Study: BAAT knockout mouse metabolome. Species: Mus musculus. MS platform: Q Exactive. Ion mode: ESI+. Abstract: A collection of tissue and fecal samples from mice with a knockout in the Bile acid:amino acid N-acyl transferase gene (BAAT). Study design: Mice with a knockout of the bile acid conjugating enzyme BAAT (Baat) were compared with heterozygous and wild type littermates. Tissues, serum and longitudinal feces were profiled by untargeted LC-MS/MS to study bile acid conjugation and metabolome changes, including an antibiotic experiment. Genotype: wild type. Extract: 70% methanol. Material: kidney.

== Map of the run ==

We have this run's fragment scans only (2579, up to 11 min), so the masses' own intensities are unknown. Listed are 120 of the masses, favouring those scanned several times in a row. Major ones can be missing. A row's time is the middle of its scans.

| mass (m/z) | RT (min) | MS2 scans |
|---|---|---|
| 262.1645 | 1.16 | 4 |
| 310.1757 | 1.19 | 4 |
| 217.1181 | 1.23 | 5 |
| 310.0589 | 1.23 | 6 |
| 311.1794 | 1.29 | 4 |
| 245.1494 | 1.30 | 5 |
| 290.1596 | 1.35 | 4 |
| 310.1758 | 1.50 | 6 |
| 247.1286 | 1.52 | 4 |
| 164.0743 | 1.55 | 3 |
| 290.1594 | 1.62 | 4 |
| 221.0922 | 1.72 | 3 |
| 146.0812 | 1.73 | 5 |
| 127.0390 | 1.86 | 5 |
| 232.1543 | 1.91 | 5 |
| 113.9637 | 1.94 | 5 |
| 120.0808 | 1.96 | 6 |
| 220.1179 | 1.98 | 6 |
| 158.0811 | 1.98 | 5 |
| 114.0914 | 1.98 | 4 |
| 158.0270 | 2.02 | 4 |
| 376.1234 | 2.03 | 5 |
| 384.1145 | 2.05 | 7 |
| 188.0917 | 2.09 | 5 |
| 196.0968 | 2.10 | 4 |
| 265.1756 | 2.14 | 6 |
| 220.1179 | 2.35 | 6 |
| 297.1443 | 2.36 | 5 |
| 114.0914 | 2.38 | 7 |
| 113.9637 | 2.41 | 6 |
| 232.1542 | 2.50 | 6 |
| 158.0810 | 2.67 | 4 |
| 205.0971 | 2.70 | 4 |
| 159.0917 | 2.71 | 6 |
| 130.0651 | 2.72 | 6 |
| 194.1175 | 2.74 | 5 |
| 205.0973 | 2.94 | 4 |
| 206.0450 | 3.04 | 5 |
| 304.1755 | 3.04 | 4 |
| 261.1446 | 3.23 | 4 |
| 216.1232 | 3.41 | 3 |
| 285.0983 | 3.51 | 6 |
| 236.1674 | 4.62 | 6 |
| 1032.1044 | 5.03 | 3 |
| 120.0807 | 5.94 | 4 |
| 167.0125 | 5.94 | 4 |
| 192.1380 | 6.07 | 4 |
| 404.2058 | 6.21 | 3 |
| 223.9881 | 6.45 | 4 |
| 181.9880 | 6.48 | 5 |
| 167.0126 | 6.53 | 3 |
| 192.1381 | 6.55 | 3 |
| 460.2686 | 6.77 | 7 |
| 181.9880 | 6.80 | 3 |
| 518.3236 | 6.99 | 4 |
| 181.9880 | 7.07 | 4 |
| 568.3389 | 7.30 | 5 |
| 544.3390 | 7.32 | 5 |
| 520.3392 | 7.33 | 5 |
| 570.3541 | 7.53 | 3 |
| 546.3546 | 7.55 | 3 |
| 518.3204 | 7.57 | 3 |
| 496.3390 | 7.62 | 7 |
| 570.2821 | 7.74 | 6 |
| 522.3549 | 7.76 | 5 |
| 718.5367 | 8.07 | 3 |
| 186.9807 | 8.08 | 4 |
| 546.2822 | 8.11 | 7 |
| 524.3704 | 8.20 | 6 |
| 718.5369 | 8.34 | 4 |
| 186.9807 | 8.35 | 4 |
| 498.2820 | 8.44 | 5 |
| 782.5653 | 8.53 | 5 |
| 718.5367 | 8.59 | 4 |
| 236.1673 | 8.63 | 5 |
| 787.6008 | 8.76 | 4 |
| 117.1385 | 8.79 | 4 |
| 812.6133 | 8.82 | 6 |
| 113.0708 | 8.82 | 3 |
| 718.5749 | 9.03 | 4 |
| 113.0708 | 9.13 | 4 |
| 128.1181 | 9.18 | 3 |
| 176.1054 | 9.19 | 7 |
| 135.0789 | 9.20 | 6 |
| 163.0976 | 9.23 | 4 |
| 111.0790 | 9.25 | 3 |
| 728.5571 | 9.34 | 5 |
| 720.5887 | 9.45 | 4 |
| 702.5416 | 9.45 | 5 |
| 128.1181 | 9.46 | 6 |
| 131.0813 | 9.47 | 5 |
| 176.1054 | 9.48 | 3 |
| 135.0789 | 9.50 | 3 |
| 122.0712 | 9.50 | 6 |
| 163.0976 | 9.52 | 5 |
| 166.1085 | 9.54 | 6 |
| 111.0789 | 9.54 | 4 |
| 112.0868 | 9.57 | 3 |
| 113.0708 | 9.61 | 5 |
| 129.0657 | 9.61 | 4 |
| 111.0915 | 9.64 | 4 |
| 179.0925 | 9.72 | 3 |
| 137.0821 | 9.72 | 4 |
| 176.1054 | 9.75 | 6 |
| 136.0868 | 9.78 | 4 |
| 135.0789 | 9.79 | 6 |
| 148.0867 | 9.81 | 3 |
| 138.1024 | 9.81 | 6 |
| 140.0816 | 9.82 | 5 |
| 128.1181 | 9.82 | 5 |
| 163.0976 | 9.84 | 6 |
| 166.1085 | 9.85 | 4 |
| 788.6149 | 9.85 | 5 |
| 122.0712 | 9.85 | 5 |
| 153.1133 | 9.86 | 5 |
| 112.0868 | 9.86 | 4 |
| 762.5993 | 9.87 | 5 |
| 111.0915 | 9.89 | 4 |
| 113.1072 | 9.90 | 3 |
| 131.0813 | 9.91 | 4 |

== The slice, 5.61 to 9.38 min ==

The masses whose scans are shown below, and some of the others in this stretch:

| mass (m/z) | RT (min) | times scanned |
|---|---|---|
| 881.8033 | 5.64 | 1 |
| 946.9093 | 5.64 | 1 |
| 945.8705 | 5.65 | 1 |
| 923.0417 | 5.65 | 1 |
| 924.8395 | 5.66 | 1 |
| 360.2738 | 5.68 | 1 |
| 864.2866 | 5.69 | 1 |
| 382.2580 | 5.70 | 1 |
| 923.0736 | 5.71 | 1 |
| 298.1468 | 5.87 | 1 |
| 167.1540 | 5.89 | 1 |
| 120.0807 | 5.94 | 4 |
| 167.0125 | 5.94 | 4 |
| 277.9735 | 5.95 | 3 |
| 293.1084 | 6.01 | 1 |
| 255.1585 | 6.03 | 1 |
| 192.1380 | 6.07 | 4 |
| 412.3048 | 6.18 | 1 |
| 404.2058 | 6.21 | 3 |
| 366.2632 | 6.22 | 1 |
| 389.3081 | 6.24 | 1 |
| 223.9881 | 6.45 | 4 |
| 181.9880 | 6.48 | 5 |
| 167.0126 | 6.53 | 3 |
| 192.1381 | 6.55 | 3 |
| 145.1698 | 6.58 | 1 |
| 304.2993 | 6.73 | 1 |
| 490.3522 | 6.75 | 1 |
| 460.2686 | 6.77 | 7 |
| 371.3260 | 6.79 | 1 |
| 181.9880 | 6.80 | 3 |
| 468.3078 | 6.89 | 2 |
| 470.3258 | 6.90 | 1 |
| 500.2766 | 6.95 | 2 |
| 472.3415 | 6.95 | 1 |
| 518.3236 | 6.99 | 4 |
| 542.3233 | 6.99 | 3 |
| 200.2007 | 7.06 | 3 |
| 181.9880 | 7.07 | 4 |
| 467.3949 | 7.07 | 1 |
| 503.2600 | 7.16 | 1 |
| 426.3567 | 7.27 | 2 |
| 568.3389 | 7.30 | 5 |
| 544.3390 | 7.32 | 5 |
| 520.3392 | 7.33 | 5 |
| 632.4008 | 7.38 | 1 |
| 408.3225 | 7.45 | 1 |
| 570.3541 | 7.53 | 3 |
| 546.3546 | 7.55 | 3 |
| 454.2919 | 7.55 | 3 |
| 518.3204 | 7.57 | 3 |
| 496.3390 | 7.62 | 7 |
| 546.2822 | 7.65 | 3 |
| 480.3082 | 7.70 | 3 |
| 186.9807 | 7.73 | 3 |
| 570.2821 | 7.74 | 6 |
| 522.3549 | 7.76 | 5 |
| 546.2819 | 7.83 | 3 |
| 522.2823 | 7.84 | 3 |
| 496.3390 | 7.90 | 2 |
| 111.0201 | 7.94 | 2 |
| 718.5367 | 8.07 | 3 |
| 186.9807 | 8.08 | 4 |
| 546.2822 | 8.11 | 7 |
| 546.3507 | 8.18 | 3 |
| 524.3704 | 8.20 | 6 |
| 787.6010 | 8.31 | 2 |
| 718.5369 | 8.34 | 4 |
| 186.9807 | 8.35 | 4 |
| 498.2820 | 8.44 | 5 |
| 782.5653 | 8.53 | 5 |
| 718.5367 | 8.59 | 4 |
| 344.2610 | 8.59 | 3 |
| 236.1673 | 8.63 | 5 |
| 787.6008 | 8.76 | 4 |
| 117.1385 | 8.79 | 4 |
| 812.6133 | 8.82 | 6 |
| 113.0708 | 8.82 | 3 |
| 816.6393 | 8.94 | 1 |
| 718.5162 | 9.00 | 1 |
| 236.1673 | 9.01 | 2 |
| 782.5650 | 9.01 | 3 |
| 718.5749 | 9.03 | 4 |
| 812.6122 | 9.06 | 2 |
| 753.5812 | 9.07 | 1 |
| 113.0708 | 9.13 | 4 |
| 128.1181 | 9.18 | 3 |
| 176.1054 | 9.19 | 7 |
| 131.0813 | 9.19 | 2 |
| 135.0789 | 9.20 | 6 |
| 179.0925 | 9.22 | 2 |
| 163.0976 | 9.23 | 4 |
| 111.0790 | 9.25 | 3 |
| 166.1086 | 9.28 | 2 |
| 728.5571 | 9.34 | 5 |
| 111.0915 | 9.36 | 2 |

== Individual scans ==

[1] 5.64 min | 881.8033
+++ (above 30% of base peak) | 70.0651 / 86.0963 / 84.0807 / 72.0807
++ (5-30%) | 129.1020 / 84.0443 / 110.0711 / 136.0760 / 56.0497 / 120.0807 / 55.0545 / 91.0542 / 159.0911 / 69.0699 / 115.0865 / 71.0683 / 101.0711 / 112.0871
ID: By mass alone: 159.0911 C10H11N2+, 136.0760 C8H10NO+, 129.1020 C6H13N2O+, 120.0807 C8H10N+, 115.0865 C5H11N2O+, 112.0871 C5H10N3+, 110.0711 C5H8N3+, 101.0711 C4H9N2O+, 91.0542 C7H7+, 86.0963 C5H12N+, 84.0807 C5H10N+, 84.0443 C4H6NO+, 72.0807 C4H10N+, 70.0651 C4H8N+, 69.0699 C5H9+, 56.0497 C3H6N+, 55.0545 C4H7+. Often a marker: 136.0760 (tyrosine immonium), 110.0711 (histidine immonium), 86.0963 (leucine or isoleucine immonium); isomers are possible.

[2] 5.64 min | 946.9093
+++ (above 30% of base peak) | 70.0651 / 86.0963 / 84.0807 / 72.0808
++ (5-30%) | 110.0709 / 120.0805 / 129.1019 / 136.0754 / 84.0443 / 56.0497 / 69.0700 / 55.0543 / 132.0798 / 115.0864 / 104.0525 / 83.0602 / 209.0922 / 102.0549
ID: By mass alone: 136.0754 C8H10NO+, 129.1019 C6H13N2O+, 120.0805 C8H10N+, 115.0864 C5H11N2O+, 110.0709 C5H8N3+, 102.0549 C4H8NO2+, 86.0963 C5H12N+, 84.0807 C5H10N+, 84.0443 C4H6NO+, 83.0602 C4H7N2+, 72.0808 C4H10N+, 70.0651 C4H8N+, 69.0700 C5H9+, 56.0497 C3H6N+, 55.0543 C4H7+. Often a marker: 136.0754 (tyrosine immonium), 120.0805 (phenylalanine immonium), 110.0709 (histidine immonium); isomers are possible.

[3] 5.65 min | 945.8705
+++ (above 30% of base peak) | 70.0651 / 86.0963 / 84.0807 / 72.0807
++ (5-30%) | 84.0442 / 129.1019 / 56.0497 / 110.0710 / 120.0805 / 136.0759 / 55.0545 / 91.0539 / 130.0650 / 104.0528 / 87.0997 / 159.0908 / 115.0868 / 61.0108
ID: By mass alone: 136.0759 C8H10NO+, 130.0650 C9H8N+, 129.1019 C6H13N2O+, 120.0805 C8H10N+, 115.0868 C5H11N2O+, 110.0710 C5H8N3+, 91.0539 C7H7+, 86.0963 C5H12N+, 84.0807 C5H10N+, 84.0442 C4H6NO+, 72.0807 C4H10N+, 70.0651 C4H8N+, 56.0497 C3H6N+, 55.0545 C4H7+. Often a marker: 136.0759 (tyrosine immonium), 120.0805 (phenylalanine immonium), 110.0710 (histidine immonium); isomers are possible.

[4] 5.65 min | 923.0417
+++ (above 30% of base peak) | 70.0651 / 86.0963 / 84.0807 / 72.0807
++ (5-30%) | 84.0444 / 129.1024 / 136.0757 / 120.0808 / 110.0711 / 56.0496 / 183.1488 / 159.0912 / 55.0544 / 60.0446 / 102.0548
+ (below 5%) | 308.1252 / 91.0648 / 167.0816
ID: By mass alone: 159.0912 C10H11N2+, 136.0757 C8H10NO+, 129.1024 C6H13N2O+, 120.0808 C8H10N+, 110.0711 C5H8N3+, 102.0548 C4H8NO2+, 86.0963 C5H12N+, 84.0807 C5H10N+, 84.0444 C4H6NO+, 72.0807 C4H10N+, 70.0651 C4H8N+, 60.0446 C2H6NO+, 56.0496 C3H6N+, 55.0544 C4H7+. Often a marker: 136.0757 (tyrosine immonium), 120.0808 (phenylalanine immonium), 110.0711 (histidine immonium); isomers are possible.

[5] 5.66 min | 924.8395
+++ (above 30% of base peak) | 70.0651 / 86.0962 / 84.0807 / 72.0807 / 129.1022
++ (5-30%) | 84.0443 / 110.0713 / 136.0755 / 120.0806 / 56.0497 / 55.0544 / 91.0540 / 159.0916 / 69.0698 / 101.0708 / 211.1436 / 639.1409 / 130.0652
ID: By mass alone: 159.0916 C10H11N2+, 136.0755 C8H10NO+, 130.0652 C9H8N+, 129.1022 C6H13N2O+, 120.0806 C8H10N+, 110.0713 C5H8N3+, 101.0708 C4H9N2O+, 91.0540 C7H7+, 86.0962 C5H12N+, 84.0807 C5H10N+, 84.0443 C4H6NO+, 72.0807 C4H10N+, 70.0651 C4H8N+, 69.0698 C5H9+, 56.0497 C3H6N+, 55.0544 C4H7+. Often a marker: 136.0755 (tyrosine immonium), 120.0806 (phenylalanine immonium), 110.0713 (histidine immonium); isomers are possible.

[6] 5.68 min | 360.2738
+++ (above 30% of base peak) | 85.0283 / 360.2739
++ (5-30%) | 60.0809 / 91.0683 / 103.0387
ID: Lipid: CAR 12:0;O (C19H37NO5, [M+H]+). The places of the oxygens and of any double bond are not determined.
Peak assignments: m/z 60.0809 C3H10N+; m/z 85.0283 C4H5O2+; m/z 103.0387 C4H7O3+; m/z 360.2739 C19H38NO5+ (precursor)

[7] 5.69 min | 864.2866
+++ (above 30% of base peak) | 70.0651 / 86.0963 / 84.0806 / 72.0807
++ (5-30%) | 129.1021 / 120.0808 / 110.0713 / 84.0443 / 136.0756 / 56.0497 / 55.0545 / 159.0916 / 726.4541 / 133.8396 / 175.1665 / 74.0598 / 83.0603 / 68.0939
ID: By mass alone: 159.0916 C10H11N2+, 136.0756 C8H10NO+, 129.1021 C6H13N2O+, 120.0808 C8H10N+, 110.0713 C5H8N3+, 86.0963 C5H12N+, 84.0806 C5H10N+, 84.0443 C4H6NO+, 83.0603 C4H7N2+, 74.0598 C3H8NO+, 72.0807 C4H10N+, 70.0651 C4H8N+, 56.0497 C3H6N+, 55.0545 C4H7+. Often a marker: 120.0808 (phenylalanine immonium), 110.0713 (histidine immonium), 86.0963 (leucine or isoleucine immonium); isomers are possible.

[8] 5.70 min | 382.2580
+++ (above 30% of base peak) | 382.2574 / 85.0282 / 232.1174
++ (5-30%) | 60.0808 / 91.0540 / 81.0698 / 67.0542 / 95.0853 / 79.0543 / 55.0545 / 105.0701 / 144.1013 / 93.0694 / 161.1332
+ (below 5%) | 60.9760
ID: acylcarnitine; CAR 14:3;O; C21H35NO5; [M+H]+.
Peak assignments: m/z 55.0545 C4H7+; m/z 60.0808 C3H10N+; m/z 67.0542 C5H7+; m/z 79.0543 C6H7+; m/z 81.0698 C6H9+; m/z 85.0282 C4H5O2+; m/z 91.0540 C7H7+; m/z 93.0694 C7H9+; m/z 95.0853 C7H11+; m/z 105.0701 C8H9+; m/z 144.1013 C7H14NO2+; m/z 161.1332 C12H17+; m/z 232.1174 C10H18NO5+; m/z 382.2574 C21H36NO5+ (precursor)

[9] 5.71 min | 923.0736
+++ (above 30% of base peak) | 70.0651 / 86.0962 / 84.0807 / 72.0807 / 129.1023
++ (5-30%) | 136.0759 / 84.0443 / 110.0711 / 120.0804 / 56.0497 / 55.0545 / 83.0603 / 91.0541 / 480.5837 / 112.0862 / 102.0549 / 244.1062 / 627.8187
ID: By mass alone: 136.0759 C8H10NO+, 129.1023 C6H13N2O+, 120.0804 C8H10N+, 112.0862 C5H10N3+, 110.0711 C5H8N3+, 102.0549 C4H8NO2+, 91.0541 C7H7+, 86.0962 C5H12N+, 84.0807 C5H10N+, 84.0443 C4H6NO+, 83.0603 C4H7N2+, 72.0807 C4H10N+, 70.0651 C4H8N+, 56.0497 C3H6N+, 55.0545 C4H7+. Often a marker: 136.0759 (tyrosine immonium), 110.0711 (histidine immonium), 86.0962 (leucine or isoleucine immonium); isomers are possible.

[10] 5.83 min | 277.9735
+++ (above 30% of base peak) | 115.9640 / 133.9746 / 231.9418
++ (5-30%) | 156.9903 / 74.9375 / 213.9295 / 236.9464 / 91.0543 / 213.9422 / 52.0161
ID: Likely inorganic or metal-containing ion.

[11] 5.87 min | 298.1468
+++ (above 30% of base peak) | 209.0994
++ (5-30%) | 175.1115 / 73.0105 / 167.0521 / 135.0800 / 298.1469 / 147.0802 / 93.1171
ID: Tentative composition C15H24NO3S+.
Peak assignments: m/z 73.0105 C3H5S+; m/z 135.0800 C9H11O+; m/z 147.0802 C10H11O+; m/z 167.0521 C9H11OS+; m/z 175.1115 C12H15O+; m/z 209.0994 C12H17OS+ loss of C3H7NO2; m/z 298.1469 C15H24NO3S+ (precursor)

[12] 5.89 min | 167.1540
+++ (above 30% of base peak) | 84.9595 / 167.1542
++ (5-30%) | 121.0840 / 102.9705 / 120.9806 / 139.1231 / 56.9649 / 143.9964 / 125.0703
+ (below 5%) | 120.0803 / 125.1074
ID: Tentative composition C10H19N2+. The call may need more than this one scan. Some main peaks are unassigned, so the spectrum may be mixed.

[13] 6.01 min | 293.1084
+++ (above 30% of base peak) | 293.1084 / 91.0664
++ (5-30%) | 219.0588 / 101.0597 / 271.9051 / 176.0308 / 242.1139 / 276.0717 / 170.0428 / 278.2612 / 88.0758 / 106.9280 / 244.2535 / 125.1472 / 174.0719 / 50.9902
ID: By mass alone: 88.0758 C4H10NO+.

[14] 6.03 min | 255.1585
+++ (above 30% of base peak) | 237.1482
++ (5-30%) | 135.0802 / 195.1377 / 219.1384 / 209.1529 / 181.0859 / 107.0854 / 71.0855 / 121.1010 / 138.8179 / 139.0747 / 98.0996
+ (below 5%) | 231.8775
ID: Likely formula C14H22O4 ([M+H]+, ion C14H23O4+).
Peak assignments: m/z 71.0855 C5H11+; m/z 107.0854 C8H11+; m/z 121.1010 C9H13+; m/z 135.0802 C9H11O+; m/z 139.0747 C8H11O2+; m/z 181.0859 C10H13O3+ loss of C4H10O; m/z 195.1377 C12H19O2+ loss of C2H4O2; m/z 209.1529 C13H21O2+ loss of CH2O2; m/z 219.1384 C14H19O2+ loss of 2 H2O; m/z 237.1482 C14H21O3+ loss of H2O

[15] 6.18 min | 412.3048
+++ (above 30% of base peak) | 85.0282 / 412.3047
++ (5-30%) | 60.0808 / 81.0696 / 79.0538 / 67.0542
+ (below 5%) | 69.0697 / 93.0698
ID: CAR 16:2;O, C23H41NO5, [M+H]+; acylcarnitine by its class-specific fragments.
Peak assignments: m/z 60.0808 C3H10N+; m/z 67.0542 C5H7+; m/z 69.0697 C5H9+; m/z 79.0538 C6H7+; m/z 81.0696 C6H9+; m/z 85.0282 C4H5O2+; m/z 93.0698 C7H9+; m/z 412.3047 C23H42NO5+ (precursor)

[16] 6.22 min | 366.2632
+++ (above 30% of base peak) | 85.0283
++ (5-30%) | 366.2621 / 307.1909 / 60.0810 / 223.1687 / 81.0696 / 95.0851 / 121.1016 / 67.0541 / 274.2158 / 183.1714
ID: CAR 14:3, C21H35NO4, [M+H]+; acylcarnitine by its class-specific fragments.
Peak assignments: m/z 60.0810 C3H10N+; m/z 67.0541 C5H7+; m/z 81.0696 C6H9+; m/z 85.0283 C4H5O2+; m/z 95.0851 C7H11+; m/z 121.1016 C9H13+; m/z 223.1687 C14H23O2+; m/z 274.2158 C18H28NO+ loss of C3H8O3; m/z 307.1909 C18H27O4+ loss of C3H9N; m/z 366.2621 C21H36NO4+ (precursor)

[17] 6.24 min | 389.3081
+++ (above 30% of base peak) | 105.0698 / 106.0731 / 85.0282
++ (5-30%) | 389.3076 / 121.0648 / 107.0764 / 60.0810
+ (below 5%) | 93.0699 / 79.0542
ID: By mass alone: 121.0648 C8H9O+, 105.0698 C8H9+, 85.0282 C4H5O2+, 60.0810 C3H10N+. Often a marker: 85.0282 (the acylcarnitine marker); isomers are possible.

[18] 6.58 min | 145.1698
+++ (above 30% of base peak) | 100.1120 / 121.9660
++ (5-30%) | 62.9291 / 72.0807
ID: Tentative composition C8H21N2+.
Structure candidates for C8H20N2 [M+H]+, most likely first: 1-N,1-N,3-N,3-N-tetramethylbutane-1,3-diamine, CC(CCN(C)C)N(C)C: 0.10; N',N'-dimethylhexane-1,6-diamine, CN(C)CCCCCCN: 0.07; N,N'-diethylbutane-1,4-diamine, CCNCCCCNCC: 0.04; none of these: 0.79
Peak assignments: m/z 72.0807 C4H10N+ loss of C4H11N; m/z 100.1120 C6H14N+ loss of C2H7N

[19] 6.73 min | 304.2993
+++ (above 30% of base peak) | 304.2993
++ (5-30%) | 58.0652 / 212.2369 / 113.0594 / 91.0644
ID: Benzododecinium, CCCCCCCCCCCC[N+](C)(C)Cc1ccccc1 or a close isomer (C21H38N, [M]+). Class: Benzene and substituted derivatives.
Peak assignments: m/z 58.0652 C3H8N+; m/z 212.2369 C14H30N+ loss of C7H8; m/z 304.2993 C21H38N+ (precursor)

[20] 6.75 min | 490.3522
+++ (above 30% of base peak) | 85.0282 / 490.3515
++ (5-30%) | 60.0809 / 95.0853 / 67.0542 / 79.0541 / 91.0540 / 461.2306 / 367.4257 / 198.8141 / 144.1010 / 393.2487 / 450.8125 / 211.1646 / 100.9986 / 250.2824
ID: Tentative composition C29H48NO5+.
Peak assignments: m/z 60.0809 C3H10N+; m/z 67.0542 C5H7+; m/z 79.0541 C6H7+; m/z 85.0282 C4H5O2+; m/z 91.0540 C7H7+; m/z 95.0853 C7H11+; m/z 144.1010 C7H14NO2+; m/z 490.3515 C29H48NO5+ (precursor)

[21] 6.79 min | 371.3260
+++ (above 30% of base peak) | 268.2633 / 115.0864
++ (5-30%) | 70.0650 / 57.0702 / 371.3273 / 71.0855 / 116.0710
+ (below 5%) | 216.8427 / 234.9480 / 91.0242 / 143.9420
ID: Composition C21H43N2O3+; not identified further.
Peak assignments: m/z 57.0702 C4H9+; m/z 70.0650 C4H8N+; m/z 71.0855 C5H11+; m/z 115.0864 C5H11N2O+; m/z 116.0710 C5H10NO2+; m/z 268.2633 C17H34NO+; m/z 371.3273 C21H43N2O3+ (precursor)

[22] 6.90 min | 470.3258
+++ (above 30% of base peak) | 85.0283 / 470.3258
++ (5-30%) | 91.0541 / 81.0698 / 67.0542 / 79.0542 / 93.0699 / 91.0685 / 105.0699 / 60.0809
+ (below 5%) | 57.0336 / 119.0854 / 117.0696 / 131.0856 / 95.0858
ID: Composition C29H44NO4+; not identified further. Class: Fatty Acyls.
Peak assignments: m/z 57.0336 C3H5O+; m/z 60.0809 C3H10N+; m/z 67.0542 C5H7+; m/z 79.0542 C6H7+; m/z 81.0698 C6H9+; m/z 85.0283 C4H5O2+; m/z 91.0541 C7H7+; m/z 93.0699 C7H9+; m/z 95.0858 C7H11+; m/z 105.0699 C8H9+; m/z 117.0696 C9H9+; m/z 119.0854 C9H11+; m/z 131.0856 C10H11+; m/z 470.3258 C29H44NO4+ (precursor)

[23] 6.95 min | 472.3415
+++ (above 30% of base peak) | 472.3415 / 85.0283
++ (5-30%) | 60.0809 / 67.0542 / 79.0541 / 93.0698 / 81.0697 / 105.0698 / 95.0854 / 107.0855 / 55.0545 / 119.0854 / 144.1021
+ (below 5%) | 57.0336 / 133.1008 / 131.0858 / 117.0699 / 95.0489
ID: Composition C29H46NO4+; not identified further. Class: Fatty Acyls.
Peak assignments: m/z 55.0545 C4H7+; m/z 57.0336 C3H5O+; m/z 60.0809 C3H10N+; m/z 67.0542 C5H7+; m/z 79.0541 C6H7+; m/z 81.0697 C6H9+; m/z 85.0283 C4H5O2+; m/z 93.0698 C7H9+; m/z 95.0489 C6H7O+; m/z 95.0854 C7H11+; m/z 105.0698 C8H9+; m/z 107.0855 C8H11+; m/z 117.0699 C9H9+; m/z 119.0854 C9H11+; m/z 131.0858 C10H11+; m/z 133.1008 C10H13+; m/z 144.1021 C7H14NO2+; m/z 472.3415 C29H46NO4+ (precursor)

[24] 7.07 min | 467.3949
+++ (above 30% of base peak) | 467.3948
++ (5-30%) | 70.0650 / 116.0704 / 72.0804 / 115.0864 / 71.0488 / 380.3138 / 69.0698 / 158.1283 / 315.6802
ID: Likely formula C26H50N4O3 ([M+H]+, ion C26H51N4O3+). Class: Carboxylic acids and derivatives.
Peak assignments: m/z 69.0698 C5H9+; m/z 70.0650 C4H8N+; m/z 71.0488 C4H7O+; m/z 72.0804 C4H10N+; m/z 115.0864 C5H11N2O+; m/z 116.0704 C5H10NO2+; m/z 158.1283 C7H16N3O+; m/z 467.3948 C26H51N4O3+ (precursor)

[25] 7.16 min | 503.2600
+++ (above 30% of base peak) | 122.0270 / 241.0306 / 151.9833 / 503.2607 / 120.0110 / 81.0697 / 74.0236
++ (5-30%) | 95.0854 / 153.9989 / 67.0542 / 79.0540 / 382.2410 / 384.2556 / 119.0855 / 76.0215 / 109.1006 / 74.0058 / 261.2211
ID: Likely formula C24H42N2O5S2 ([M+H]+, ion C24H43N2O5S2+). Class: Carboxylic acids and derivatives.
Peak assignments: m/z 67.0542 C5H7+; m/z 74.0058 C2H4NS+; m/z 74.0236 C2H4NO2+; m/z 76.0215 C2H6NS+; m/z 79.0540 C6H7+; m/z 81.0697 C6H9+; m/z 95.0854 C7H11+; m/z 109.1006 C8H13+; m/z 119.0855 C9H11+; m/z 120.0110 C3H6NO2S+; m/z 122.0270 C3H8NO2S+; m/z 151.9833 C3H6NO2S2+; m/z 153.9989 C3H8NO2S2+; m/z 261.2211 C18H29O+; m/z 382.2410 C21H36NO3S+; m/z 384.2556 C21H38NO3S+; m/z 503.2607 C24H43N2O5S2+ (precursor)

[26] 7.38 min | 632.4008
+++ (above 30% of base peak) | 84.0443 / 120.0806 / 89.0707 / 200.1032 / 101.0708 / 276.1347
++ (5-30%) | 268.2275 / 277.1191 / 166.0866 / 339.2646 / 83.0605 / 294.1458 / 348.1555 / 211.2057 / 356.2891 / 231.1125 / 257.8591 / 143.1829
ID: [M+H]+ of C33H53N5O7; probably CCCCCCCCCCCCCC(=O)NCC(=O)NC(C)C(=O)NC(CCC(N)=O)C(=O)NC(Cc1ccccc1)C(=O)O or a near isomer.
Peak assignments: m/z 83.0605 C4H7N2+; m/z 84.0443 C4H6NO+; m/z 89.0707 C3H9N2O+; m/z 101.0708 C4H9N2O+; m/z 120.0806 C8H10N+; m/z 166.0866 C9H12NO2+; m/z 200.1032 C8H14N3O3+; m/z 211.2057 C14H27O+; m/z 231.1125 C13H15N2O2+; m/z 268.2275 C16H30NO2+; m/z 276.1347 C14H18N3O3+; m/z 277.1191 C14H17N2O4+; m/z 294.1458 C16H22O5+•; m/z 339.2646 C19H35N2O3+; m/z 348.1555 C17H22N3O5+; m/z 356.2891 C19H38N3O3+

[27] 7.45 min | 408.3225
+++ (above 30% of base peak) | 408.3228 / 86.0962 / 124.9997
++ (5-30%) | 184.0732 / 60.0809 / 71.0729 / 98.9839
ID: Level 2: Miltefosine | C21H47NO4P | [M]+ | CCCCCCCCCCCCCCCCOP(=O)(O)OCC[N+](C)(C)C Chain isomers are possible. Compound class: Organonitrogen compounds.
Peak assignments: m/z 60.0809 C3H10N+; m/z 86.0962 C5H12N+; m/z 98.9839 H4O4P+; m/z 124.9997 C2H6O4P+; m/z 184.0732 C5H15NO4P+; m/z 408.3228 C21H47NO4P+ (precursor)

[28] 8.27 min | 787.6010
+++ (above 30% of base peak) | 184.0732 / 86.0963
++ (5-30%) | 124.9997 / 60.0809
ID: Tentative composition C44H85NO8P+. The selected precursor is its M+1 isotope peak.

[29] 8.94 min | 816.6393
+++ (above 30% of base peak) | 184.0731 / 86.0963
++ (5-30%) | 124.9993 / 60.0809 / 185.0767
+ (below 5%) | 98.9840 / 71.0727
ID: By mass alone: 86.0963 C5H12N+, 60.0809 C3H10N+.

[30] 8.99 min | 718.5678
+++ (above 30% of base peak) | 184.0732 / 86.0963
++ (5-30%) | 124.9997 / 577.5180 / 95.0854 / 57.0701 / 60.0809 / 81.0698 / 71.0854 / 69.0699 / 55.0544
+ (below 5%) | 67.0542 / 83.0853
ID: By mass alone: 95.0854 C7H11+, 86.0963 C5H12N+, 81.0698 C6H9+, 71.0854 C5H11+, 69.0699 C5H9+, 60.0809 C3H10N+, 57.0701 C4H9+, 55.0544 C4H7+.

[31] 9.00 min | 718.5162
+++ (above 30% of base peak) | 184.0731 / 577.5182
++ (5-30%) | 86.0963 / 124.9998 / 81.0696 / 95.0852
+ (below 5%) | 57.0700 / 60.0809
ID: Tentative formulas, best first: C42H73NO6P+, score 0.55. If C42H73NO6P+: peaks explained: 184.0731 C5H15NO4P+, 124.9998 C2H6O4P+, 95.0852 C7H11+, 86.0963 C5H12N+, 81.0696 C6H9+, 60.0809 C3H10N+, 57.0700 C4H9+.

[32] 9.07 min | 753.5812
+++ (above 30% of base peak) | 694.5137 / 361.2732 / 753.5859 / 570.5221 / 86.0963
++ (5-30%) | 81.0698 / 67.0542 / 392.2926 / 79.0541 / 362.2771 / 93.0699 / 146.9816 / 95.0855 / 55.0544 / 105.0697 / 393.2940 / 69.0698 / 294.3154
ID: By mass alone: 105.0697 C8H9+, 95.0855 C7H11+, 93.0699 C7H9+, 86.0963 C5H12N+, 81.0698 C6H9+, 79.0541 C6H7+, 69.0698 C5H9+, 67.0542 C5H7+, 55.0544 C4H7+. Often a marker: 86.0963 (leucine or isoleucine immonium); isomers are possible.

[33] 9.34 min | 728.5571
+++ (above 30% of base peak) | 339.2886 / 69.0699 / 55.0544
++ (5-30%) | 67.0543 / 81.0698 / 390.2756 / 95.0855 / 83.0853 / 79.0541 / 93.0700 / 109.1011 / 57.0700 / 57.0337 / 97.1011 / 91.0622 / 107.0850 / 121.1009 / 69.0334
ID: Likely formula C41H78NO7P ([M+H]+, ion C41H79NO7P+). Class: Glycerophospholipids.
Peak assignments: m/z 55.0544 C4H7+; m/z 57.0337 C3H5O+; m/z 57.0700 C4H9+; m/z 67.0543 C5H7+; m/z 69.0334 C4H5O+; m/z 69.0699 C5H9+; m/z 79.0541 C6H7+; m/z 81.0698 C6H9+; m/z 83.0853 C6H11+; m/z 93.0700 C7H9+; m/z 95.0855 C7H11+; m/z 97.1011 C7H13+; m/z 107.0850 C8H11+; m/z 109.1011 C8H13+; m/z 121.1009 C9H13+; m/z 339.2886 C21H39O3+; m/z 390.2756 C20H41NO4P+

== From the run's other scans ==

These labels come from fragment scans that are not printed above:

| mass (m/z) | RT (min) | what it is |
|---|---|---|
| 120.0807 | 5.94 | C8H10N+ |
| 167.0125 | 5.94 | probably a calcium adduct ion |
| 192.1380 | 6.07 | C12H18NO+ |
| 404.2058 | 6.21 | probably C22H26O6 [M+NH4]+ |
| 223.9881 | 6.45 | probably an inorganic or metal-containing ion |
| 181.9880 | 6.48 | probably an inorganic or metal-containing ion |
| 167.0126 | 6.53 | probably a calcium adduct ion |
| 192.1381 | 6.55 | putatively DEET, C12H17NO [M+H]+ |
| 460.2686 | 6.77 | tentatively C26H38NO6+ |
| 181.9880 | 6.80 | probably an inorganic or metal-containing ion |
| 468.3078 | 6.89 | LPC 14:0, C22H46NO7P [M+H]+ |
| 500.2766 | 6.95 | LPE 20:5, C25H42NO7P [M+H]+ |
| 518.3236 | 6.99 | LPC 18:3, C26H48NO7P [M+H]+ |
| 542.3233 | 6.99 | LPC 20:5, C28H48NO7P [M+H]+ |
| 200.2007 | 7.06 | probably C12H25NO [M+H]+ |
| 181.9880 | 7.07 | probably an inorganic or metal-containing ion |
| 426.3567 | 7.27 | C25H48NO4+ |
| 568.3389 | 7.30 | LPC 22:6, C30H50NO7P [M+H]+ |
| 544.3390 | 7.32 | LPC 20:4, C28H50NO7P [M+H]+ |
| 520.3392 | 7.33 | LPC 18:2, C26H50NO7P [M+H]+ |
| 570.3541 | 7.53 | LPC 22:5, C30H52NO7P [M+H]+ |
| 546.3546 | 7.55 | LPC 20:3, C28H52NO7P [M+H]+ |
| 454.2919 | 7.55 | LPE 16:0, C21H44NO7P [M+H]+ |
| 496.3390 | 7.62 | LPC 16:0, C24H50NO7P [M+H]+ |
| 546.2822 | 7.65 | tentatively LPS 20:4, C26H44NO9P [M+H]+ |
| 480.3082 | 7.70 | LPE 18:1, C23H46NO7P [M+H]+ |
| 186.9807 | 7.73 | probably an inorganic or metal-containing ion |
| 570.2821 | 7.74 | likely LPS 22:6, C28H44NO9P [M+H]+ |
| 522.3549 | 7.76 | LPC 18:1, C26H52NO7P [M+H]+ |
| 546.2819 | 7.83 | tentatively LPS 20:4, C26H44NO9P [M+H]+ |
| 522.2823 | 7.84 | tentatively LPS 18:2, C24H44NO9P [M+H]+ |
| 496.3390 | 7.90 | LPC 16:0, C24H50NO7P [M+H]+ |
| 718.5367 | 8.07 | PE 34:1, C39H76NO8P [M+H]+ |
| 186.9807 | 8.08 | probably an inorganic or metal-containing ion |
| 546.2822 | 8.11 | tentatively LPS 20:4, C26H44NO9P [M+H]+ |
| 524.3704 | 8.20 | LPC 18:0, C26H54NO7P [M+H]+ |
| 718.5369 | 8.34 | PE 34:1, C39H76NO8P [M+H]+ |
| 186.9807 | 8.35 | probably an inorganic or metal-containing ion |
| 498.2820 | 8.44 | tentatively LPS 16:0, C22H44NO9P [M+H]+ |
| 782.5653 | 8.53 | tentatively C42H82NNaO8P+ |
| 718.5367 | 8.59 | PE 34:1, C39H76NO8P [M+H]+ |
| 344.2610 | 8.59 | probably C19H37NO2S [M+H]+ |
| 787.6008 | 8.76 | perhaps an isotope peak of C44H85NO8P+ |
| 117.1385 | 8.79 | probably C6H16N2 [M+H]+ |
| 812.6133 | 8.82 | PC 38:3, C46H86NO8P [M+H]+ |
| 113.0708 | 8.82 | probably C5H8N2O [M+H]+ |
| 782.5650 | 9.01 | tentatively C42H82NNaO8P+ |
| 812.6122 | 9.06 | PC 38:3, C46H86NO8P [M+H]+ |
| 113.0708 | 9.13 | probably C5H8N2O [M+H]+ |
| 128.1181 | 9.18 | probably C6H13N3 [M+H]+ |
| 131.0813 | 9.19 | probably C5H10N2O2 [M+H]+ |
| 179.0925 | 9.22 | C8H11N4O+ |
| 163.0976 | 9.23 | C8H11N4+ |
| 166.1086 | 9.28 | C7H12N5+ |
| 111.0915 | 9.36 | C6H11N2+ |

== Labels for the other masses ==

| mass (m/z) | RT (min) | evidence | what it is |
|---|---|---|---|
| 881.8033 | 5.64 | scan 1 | unlabelled |
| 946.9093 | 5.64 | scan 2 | unlabelled |
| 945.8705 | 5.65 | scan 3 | unlabelled |
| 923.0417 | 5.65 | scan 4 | unlabelled |
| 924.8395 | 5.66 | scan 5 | unlabelled |
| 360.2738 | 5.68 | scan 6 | CAR 12:0;O, C19H37NO5 [M+H]+ |
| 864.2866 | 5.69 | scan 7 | unlabelled |
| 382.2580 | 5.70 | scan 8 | CAR 14:3;O, C21H35NO5 [M+H]+ |
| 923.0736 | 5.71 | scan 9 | unlabelled |
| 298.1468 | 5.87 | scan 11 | tentatively C15H24NO3S+ |
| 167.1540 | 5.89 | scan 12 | tentatively C10H19N2+ (the spectrum may be mixed) |
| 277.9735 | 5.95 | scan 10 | probably an inorganic or metal-containing ion |
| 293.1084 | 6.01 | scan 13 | unlabelled |
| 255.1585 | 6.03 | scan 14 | probably C14H22O4 [M+H]+ |
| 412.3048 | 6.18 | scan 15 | CAR 16:2;O, C23H41NO5 [M+H]+ |
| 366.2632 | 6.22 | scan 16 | CAR 14:3, C21H35NO4 [M+H]+ |
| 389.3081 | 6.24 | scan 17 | unlabelled |
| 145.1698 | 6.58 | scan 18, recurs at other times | tentatively C8H21N2+ (perhaps background, or a peak's tail) |
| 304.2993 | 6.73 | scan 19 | Benzododecinium or an isomer, C21H38N [M]+, usually a lab contaminant |
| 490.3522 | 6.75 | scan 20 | tentatively C29H48NO5+ |
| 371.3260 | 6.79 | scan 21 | C21H43N2O3+ |
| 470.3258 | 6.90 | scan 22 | C29H44NO4+ |
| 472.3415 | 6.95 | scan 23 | C29H46NO4+ |
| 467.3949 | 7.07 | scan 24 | probably C26H50N4O3 [M+H]+ |
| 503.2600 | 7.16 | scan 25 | probably C24H42N2O5S2 [M+H]+ |
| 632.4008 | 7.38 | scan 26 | likely CCCCCCCCCCCCCC(=O)NCC(=O)NC(C)C(=O)NC(CCC(N)=O)C(=O)NC(Cc1ccccc1)C(=O)O or an isomer, C33H53N5O7 [M+H]+ |
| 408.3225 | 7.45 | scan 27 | putatively Miltefosine or an isomer, C21H47NO4P [M]+ |
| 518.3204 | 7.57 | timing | probably [M+Na]+ of the molecule that gives 496.3390 (LPC 16:0) |
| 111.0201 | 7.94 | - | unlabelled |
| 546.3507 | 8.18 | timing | probably [M+Na]+ of the molecule that gives 524.3704 (LPC 18:0) |
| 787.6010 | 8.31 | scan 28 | perhaps an isotope peak of C44H85NO8P+ |
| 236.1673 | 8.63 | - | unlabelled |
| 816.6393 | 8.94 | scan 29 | unlabelled |
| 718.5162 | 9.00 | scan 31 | unlabelled |
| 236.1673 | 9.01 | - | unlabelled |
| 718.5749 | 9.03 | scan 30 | unlabelled |
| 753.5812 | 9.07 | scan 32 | unlabelled |
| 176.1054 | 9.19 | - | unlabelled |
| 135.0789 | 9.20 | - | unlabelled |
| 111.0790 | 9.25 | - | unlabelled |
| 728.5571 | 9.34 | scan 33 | probably C41H78NO7P [M+H]+ |

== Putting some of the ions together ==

- At 7.62 min, 2 masses probably come from one molecule, LPC 16:0 (C24H50NO7P): 496.3390 [M+H]+ and 518.3204 [M+Na]+.
- At 8.20 min, 2 masses probably come from one molecule, LPC 18:0 (C26H54NO7P): 524.3704 [M+H]+ and 546.3507 [M+Na]+.